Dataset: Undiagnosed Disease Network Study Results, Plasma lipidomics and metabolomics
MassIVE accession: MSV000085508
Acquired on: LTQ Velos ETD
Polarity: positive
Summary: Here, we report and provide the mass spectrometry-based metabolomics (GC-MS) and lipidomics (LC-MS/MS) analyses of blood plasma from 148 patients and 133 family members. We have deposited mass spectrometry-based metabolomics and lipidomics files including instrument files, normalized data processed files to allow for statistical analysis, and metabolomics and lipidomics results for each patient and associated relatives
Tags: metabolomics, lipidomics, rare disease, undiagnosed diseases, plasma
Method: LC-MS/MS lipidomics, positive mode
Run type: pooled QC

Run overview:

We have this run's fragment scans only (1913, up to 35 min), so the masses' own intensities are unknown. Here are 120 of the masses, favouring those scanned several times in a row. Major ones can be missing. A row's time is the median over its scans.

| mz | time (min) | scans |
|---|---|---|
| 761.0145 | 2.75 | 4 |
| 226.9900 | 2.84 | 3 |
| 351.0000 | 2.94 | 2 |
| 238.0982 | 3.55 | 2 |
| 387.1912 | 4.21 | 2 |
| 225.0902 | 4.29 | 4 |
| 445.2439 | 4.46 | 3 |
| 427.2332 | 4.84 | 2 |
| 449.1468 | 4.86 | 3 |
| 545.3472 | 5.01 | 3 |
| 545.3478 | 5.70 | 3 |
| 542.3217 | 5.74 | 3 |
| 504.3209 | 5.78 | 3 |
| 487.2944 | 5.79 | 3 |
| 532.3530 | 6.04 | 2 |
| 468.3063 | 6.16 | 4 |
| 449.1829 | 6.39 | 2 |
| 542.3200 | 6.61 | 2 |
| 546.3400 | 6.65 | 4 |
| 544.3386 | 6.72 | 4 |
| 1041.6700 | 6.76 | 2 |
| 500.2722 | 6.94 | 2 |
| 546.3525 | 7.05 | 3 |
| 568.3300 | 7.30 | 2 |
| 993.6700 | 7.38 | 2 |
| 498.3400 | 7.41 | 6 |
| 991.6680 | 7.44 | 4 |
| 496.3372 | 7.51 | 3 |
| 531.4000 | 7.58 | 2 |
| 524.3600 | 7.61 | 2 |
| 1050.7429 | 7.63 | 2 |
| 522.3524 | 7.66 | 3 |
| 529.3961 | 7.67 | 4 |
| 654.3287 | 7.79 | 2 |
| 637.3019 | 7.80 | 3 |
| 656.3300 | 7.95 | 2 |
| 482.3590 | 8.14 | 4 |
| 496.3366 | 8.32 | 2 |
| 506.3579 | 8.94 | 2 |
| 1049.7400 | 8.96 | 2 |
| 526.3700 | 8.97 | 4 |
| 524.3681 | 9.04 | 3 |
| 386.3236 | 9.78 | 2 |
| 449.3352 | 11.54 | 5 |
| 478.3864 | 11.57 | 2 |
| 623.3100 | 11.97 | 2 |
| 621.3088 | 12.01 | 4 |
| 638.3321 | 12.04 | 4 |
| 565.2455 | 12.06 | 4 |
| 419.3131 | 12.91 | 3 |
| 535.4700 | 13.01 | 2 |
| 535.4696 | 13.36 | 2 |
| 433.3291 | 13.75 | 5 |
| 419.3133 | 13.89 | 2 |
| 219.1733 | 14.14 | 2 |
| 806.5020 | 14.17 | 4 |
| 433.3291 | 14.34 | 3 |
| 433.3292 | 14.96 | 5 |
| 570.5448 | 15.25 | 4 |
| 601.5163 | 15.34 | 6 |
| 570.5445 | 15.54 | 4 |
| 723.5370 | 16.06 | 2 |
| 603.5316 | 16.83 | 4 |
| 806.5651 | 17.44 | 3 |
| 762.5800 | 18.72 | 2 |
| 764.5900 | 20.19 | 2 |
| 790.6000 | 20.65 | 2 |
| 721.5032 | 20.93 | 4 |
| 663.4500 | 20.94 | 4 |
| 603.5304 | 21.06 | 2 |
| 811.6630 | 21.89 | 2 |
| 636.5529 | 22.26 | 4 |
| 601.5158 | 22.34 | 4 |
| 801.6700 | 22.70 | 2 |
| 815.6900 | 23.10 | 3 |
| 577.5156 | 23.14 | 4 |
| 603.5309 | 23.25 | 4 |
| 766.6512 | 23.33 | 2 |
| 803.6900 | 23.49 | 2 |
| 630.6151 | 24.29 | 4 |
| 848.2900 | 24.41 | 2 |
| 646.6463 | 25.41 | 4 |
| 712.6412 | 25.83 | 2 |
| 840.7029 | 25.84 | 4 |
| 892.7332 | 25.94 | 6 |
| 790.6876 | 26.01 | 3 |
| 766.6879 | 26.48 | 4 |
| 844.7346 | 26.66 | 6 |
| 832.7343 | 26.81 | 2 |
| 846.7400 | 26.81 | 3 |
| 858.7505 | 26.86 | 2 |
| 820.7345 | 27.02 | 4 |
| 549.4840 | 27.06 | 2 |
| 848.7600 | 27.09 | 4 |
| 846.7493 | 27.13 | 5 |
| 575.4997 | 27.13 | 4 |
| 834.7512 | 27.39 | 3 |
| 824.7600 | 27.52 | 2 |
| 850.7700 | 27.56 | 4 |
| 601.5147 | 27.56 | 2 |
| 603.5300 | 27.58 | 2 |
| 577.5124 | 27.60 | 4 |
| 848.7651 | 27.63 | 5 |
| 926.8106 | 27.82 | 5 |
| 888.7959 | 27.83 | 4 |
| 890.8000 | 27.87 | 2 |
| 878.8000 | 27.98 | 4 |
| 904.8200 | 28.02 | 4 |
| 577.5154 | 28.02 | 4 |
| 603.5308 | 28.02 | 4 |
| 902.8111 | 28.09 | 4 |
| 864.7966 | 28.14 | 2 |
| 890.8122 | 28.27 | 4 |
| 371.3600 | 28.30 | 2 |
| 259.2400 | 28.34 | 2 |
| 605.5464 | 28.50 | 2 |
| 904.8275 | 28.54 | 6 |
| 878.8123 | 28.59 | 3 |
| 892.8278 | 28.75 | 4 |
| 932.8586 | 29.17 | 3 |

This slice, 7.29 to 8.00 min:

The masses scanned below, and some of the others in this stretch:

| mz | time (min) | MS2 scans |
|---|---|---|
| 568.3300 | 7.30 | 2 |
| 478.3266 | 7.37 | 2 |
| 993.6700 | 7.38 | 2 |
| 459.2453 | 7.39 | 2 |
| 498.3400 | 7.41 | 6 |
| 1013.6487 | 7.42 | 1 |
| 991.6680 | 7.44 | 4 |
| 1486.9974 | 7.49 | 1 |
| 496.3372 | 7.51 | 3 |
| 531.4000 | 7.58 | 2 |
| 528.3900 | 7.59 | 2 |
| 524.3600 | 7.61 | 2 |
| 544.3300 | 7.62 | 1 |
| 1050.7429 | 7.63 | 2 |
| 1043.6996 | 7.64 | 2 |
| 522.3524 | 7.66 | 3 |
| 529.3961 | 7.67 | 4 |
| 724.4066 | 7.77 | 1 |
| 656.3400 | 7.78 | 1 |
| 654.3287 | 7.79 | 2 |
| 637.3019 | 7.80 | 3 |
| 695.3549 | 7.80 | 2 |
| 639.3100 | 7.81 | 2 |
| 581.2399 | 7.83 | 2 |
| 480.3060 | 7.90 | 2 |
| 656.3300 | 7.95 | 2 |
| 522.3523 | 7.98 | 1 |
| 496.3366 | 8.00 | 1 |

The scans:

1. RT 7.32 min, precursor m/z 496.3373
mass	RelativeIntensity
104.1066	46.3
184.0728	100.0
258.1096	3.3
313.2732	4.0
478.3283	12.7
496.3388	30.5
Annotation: lysophosphatidylcholine; LPC 16:0; C24H50NO7P; [M+H]+.
Peak assignments:
  104.1066 = C5H14NO+
  184.0728 = C5H15NO4P+
  478.3283 = C24H49NO6P+ loss of H2O
  496.3388 = precursor

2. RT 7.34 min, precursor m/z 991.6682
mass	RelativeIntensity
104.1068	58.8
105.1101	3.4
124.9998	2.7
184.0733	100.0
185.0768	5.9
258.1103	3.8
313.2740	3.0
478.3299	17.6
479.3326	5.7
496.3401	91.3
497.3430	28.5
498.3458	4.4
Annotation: Appears at about the same time as scan 1, and together they fit one molecule, C24H50NO7P, as [M+H]+ there and [2M+H]+ here. So this ion is probably C48H101N2O14P2+.
Peak assignments:
  104.1068 = C5H14NO+
  184.0733 = C5H15NO4P+
  478.3299 = C31H44NO3+
  496.3401 = C31H46NO4+

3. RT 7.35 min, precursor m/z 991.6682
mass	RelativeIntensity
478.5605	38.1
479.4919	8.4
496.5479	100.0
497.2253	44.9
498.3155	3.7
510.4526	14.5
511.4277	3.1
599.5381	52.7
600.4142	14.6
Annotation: Elutes with scan 1, and together they fit one molecule, C24H50NO7P, as [M+H]+ there and [2M+H]+ here. So this ion is probably C48H101N2O14P2+.

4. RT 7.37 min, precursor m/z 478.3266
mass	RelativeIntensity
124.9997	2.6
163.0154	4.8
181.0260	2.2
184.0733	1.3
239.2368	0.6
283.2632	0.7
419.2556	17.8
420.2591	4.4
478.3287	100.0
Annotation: Ion formula C24H49NO6P+; adduct and structure open. (p = 0.99). Likely class: Glycerophospholipids.
Peak assignments:
  124.9997 = C2H6O4P+
  163.0154 = C5H8O4P+
  181.0260 = C5H10O5P+
  184.0733 = C5H15NO4P+
  419.2556 = C21H40O6P+ loss of C3H9N
  478.3287 = precursor

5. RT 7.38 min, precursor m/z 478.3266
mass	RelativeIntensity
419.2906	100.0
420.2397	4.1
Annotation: Ion formula C24H49NO6P+; adduct and structure open. (p = 0.97). Likely class: Glycerophospholipids. A better scan would help confirm this.
Peak assignments:
  419.2906 = C22H44O5P+ loss of C2H5NO

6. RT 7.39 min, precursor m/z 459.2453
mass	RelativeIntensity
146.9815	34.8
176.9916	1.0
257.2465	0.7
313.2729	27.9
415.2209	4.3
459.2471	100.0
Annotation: [M+Na]+ of C21H41O7P; a weak lead is C=COP(=O)(O)OCC(O)COC(=O)CCCCCCCCCCCCCCC or something close to it. (p = 0.51).
Peak assignments:
  146.9815 = C2H5NaO4P+
  313.2729 = C19H37O3+
  415.2209 = C19H37NaO6P+ loss of C2H4O
  459.2471 = precursor
Candidates for C21H41O7P [M+Na]+, with the chance of each:
  C=COP(=O)(O)OCC(O)COC(=O)CCCCCCCCCCCCCCC (0.25)
  CCCCCCCCCCCCCCCC(=O)OCC(O)COP1(=O)OCCO1 (in silico) (0.10)
  not listed (0.65)

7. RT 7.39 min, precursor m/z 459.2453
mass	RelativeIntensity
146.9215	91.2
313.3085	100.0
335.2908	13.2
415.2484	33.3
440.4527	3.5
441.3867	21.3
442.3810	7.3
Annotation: Best ion formula, uncertain: C21H41NaO7P+. A better scan would help confirm this.

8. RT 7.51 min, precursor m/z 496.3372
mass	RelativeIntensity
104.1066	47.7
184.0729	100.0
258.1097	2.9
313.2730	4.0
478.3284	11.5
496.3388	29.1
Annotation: Lipid: LPC 16:0 (C24H50NO7P, [M+H]+).
Peak assignments:
  104.1066 = C5H14NO+
  184.0729 = C5H15NO4P+
  478.3284 = C24H49NO6P+ loss of H2O
  496.3388 = precursor

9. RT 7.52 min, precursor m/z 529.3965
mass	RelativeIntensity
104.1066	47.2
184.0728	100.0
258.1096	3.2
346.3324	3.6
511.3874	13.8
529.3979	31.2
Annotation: Formula only (level 4): ion C32H53N2O4+; adduct uncertain.
Peak assignments:
  104.1066 = C5H14NO+
  511.3874 = C32H51N2O3+ loss of H2O
  529.3979 = precursor

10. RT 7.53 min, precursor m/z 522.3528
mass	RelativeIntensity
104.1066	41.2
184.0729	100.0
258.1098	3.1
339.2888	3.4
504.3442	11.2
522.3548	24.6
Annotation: Level 3: LPC 18:1 | C26H52NO7P | [M+H]+. The chain is known only by its carbons and double bonds.
Peak assignments:
  104.1066 = C5H14NO+
  184.0729 = C5H15NO4P+
  504.3442 = C26H51NO6P+ loss of H2O
  522.3548 = precursor

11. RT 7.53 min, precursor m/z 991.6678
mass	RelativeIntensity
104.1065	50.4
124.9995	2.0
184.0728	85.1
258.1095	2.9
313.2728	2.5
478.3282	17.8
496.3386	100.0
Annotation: This mass peaks at the same time as that of scan 1, and the two masses fit one molecule, C24H50NO7P, as [M+H]+ there and [2M+H]+ here. So this ion is probably C48H101N2O14P2+.
Peak assignments:
  104.1065 = C5H14NO+
  184.0728 = C5H15NO4P+
  478.3282 = C24H49NO6P+
  496.3386 = C24H51NO7P+

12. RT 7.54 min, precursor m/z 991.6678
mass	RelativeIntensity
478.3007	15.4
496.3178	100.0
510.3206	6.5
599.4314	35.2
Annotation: This mass peaks at the same time as that of scan 1, and the two masses fit one molecule, C24H50NO7P, as [M+H]+ there and [2M+H]+ here. The ion is then C48H101N2O14P2+.
Peak assignments:
  478.3007 = C23H44NO9+
  510.3206 = C31H44NO5+
  599.4314 = C29H65N2O6P2+

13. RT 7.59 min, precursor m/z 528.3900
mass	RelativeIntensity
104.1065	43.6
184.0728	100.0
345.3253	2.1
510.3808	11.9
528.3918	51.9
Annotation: Neutral losses: H2O to 510.3808. Small ions: 104.1065 C5H14NO+. No confident formula. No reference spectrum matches.

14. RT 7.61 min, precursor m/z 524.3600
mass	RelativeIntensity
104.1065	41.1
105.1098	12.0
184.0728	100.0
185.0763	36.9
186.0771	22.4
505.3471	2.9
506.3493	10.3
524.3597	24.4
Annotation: Best ion formula, uncertain: C26H53NO7P+. The selected precursor is its M+2 isotope peak. (p = 0.83)

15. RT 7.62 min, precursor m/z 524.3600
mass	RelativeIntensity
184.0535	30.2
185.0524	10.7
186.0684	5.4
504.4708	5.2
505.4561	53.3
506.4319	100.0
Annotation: Best ion formula, uncertain: C26H53NO7P+. The selected precursor is its M+2 isotope peak.

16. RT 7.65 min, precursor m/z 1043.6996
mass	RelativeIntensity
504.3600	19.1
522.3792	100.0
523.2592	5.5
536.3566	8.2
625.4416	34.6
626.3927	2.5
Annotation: Elutes with scan 10, and the two masses fit one molecule, C26H52NO7P, as [M+H]+ there and [2M+H]+ here. So this ion is probably C52H105N2O14P2+.

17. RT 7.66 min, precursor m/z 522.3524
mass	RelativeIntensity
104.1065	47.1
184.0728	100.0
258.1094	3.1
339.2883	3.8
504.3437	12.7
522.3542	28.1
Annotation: Lipid: LPC 18:1 (C26H52NO7P, [M+H]+).
Peak assignments:
  104.1065 = C5H14NO+
  184.0728 = C5H15NO4P+
  504.3437 = C26H51NO6P+ loss of H2O
  522.3542 = precursor

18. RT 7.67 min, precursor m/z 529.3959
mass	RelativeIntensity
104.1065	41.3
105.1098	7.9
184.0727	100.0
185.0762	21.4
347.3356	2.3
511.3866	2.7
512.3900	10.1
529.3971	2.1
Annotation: Small ions: 104.1065 C5H14NO+. Ranked ion formulas (unconfirmed): C25H58N2O7P+, score 0.26. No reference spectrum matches.

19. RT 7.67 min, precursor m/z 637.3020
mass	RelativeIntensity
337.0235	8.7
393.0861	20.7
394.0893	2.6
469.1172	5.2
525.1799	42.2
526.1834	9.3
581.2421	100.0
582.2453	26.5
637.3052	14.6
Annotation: Best ion formula, uncertain: C33H51O8P2+. (p = 0.58).
Peak assignments:
  337.0235 = C11H15O8P2+
  393.0861 = C15H23O8P2+
  469.1172 = C21H27O8P2+
  525.1799 = C25H35O8P2+
  581.2421 = C29H43O8P2+ loss of C4H8
  637.3052 = precursor
Candidates for C33H50O8P2 [M+H]+, with the chance of each:
  CC(C)(C)c1ccc(OP2(=O)OCC3(CO2)COP(=O)(Oc2ccc(C(C)(C)C)cc2C(C)(C)C)OC3)c(C(C)(C)C)c1 (0.47)
  not listed (0.53)

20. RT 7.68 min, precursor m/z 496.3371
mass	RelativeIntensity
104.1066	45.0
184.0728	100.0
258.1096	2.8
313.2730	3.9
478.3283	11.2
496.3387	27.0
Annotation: Fragments are those of a lysophosphatidylcholine. Mass fits LPC 16:0, C24H50NO7P, as [M+H]+.
Peak assignments:
  104.1066 = C5H14NO+
  184.0728 = C5H15NO4P+
  478.3283 = C24H49NO6P+ loss of H2O
  496.3387 = precursor

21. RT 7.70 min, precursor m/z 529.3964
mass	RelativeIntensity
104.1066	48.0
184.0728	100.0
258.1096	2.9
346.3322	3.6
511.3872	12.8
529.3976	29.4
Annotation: Neutral losses: H2O to 511.3872. Ranked ion formulas (unconfirmed): C32H53N2O4+, score 0.88. The first would be C32H52N2O4 as [M+H]+. Under C32H53N2O4+: fragment formulas: 511.3872 C32H51N2O3+, 104.1066 C5H14NO+. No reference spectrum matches.

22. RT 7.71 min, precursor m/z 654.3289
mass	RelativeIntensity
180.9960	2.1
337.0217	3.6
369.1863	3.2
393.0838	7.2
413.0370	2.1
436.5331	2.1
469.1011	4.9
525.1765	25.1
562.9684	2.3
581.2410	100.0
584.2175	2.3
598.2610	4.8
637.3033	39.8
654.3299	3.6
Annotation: Best ion formula, uncertain: C33H54NO8P2+. (p = 0.58).
Peak assignments:
  393.0838 = C15H23O8P2+
  581.2410 = C29H43O8P2+ loss of C4H11N
  637.3033 = C33H51O8P2+ loss of NH3
  654.3299 = precursor
Candidates for C33H50O8P2 [M+NH4]+, with the chance of each:
  CC(C)(C)c1ccc(OP2(=O)OCC3(CO2)COP(=O)(Oc2ccc(C(C)(C)C)cc2C(C)(C)C)OC3)c(C(C)(C)C)c1 (0.33)
  not listed (0.67)

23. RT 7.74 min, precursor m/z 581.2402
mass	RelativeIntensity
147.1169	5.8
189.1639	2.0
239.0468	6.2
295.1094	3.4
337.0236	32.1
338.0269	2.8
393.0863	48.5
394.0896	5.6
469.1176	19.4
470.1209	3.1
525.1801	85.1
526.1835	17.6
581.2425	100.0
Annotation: Neutral losses: C4H8 to 525.1801. Small ions: 147.1169 C11H15+. No confident formula. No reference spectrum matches.

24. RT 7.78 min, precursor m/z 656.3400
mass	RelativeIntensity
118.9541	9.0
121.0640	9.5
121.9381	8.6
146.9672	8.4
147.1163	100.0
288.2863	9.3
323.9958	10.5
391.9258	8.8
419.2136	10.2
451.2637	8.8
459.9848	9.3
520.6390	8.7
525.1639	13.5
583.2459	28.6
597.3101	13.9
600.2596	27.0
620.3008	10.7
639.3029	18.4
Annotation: Small ions: 147.1163 C11H15+, 121.0640 C8H9O+. No confident formula. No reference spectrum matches.

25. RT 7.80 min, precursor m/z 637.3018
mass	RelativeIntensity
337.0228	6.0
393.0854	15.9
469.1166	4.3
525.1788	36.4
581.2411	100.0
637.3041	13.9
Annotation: Best ion formula, uncertain: C33H51O8P2+. This ion alone may not settle the call. (p = 0.68).
Peak assignments:
  337.0228 = C11H15O8P2+
  393.0854 = C15H23O8P2+
  469.1166 = C21H27O8P2+
  525.1788 = C25H35O8P2+
  581.2411 = C29H43O8P2+ loss of C4H8
  637.3041 = precursor

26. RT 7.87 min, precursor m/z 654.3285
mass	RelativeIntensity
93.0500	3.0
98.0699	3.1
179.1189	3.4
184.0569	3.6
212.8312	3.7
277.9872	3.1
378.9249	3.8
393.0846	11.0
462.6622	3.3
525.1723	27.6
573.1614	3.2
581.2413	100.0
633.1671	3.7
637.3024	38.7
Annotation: Best ion formula, uncertain: C33H54NO8P2+. (p = 0.58).
Peak assignments:
  393.0846 = C15H23O8P2+
  581.2413 = C29H43O8P2+ loss of C4H11N
  637.3024 = C33H51O8P2+ loss of NH3
Candidates for C33H50O8P2 [M+NH4]+, with the chance of each:
  CC(C)(C)c1ccc(OP2(=O)OCC3(CO2)COP(=O)(Oc2ccc(C(C)(C)C)cc2C(C)(C)C)OC3)c(C(C)(C)C)c1 (0.33)
  not listed (0.67)

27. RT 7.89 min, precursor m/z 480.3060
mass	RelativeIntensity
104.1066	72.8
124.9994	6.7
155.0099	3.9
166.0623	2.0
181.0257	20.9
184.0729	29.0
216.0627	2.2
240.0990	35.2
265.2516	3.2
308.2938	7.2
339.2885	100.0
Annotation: Ion formula C23H47NO7P+; adduct and structure open. (p = 1.00). Likely class: Glycerophospholipids.
Peak assignments:
  104.1066 = C5H14NO+
  124.9994 = C2H6O4P+
  181.0257 = C5H10O5P+
  184.0729 = C5H15NO4P+
  240.0990 = C8H19NO5P+
  308.2938 = C20H38NO+
  339.2885 = C21H39O3+

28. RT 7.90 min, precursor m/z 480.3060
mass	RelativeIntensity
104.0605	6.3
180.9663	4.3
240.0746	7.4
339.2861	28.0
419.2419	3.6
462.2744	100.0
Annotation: Best ion formula, uncertain: C23H47NO7P+. A better scan would help confirm this. (p = 0.70)

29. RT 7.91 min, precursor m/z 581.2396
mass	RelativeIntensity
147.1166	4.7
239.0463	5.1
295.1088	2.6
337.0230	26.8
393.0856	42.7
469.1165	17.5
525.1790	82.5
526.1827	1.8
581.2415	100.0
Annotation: Neutral losses: C4H8 to 525.1790. Small ions: 147.1166 C11H15+. Ranked ion formulas (unconfirmed): C29H43O8P2+, score 0.24. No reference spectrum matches.

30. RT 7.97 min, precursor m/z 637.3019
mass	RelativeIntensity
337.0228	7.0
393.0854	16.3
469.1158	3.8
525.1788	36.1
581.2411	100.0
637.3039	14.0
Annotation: Best ion formula, uncertain: C33H51O8P2+. This ion alone may not settle the call. (p = 0.77).
Peak assignments:
  337.0228 = C11H15O8P2+
  393.0854 = C15H23O8P2+
  525.1788 = C25H35O8P2+
  581.2411 = C29H43O8P2+ loss of C4H8
  637.3039 = precursor

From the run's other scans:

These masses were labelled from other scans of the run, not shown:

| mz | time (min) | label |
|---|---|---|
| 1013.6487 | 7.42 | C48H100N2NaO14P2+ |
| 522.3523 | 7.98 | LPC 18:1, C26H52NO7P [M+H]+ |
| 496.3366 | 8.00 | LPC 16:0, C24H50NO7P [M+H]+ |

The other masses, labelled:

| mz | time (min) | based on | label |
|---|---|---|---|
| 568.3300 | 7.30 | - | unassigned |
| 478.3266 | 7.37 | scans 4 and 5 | C24H49NO6P+ |
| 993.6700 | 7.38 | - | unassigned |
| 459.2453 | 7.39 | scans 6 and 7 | tentatively C=COP(=O)(O)OCC(O)COC(=O)CCCCCCCCCCCCCCC or an isomer, C21H41O7P [M+Na]+ |
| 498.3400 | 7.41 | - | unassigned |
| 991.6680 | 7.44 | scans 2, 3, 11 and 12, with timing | probably [2M+H]+ of the molecule that gives 496.3372 (LPC 16:0) |
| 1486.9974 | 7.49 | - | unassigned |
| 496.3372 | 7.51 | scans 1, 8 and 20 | LPC 16:0, C24H50NO7P [M+H]+ |
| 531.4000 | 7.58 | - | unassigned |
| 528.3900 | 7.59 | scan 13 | unassigned |
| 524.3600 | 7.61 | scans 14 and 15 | perhaps an isotope peak of C26H53NO7P+ |
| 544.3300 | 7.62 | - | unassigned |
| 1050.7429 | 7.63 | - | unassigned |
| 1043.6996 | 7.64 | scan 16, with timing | probably [2M+H]+ of the molecule that gives 522.3524 (LPC 18:1) |
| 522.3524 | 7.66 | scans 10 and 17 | LPC 18:1, C26H52NO7P [M+H]+ |
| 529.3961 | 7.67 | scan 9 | C32H53N2O4+ |
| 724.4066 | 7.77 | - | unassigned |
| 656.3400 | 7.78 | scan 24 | unassigned |
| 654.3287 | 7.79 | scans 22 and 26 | tentatively C33H54NO8P2+ |
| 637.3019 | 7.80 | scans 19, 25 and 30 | tentatively C33H51O8P2+ |
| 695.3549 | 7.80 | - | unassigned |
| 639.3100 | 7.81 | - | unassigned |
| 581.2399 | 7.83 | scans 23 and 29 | unassigned |
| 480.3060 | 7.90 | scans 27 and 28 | C23H47NO7P+ |
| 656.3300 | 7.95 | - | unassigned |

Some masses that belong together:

- At 7.51 min, 2 masses probably come from one molecule, LPC 16:0 (C24H50NO7P): 496.3372 [M+H]+ and 991.6680 [2M+H]+.
- At 7.66 min, 2 masses probably come from one molecule, LPC 18:1 (C26H52NO7P): 522.3524 [M+H]+ and 1043.6996 [2M+H]+.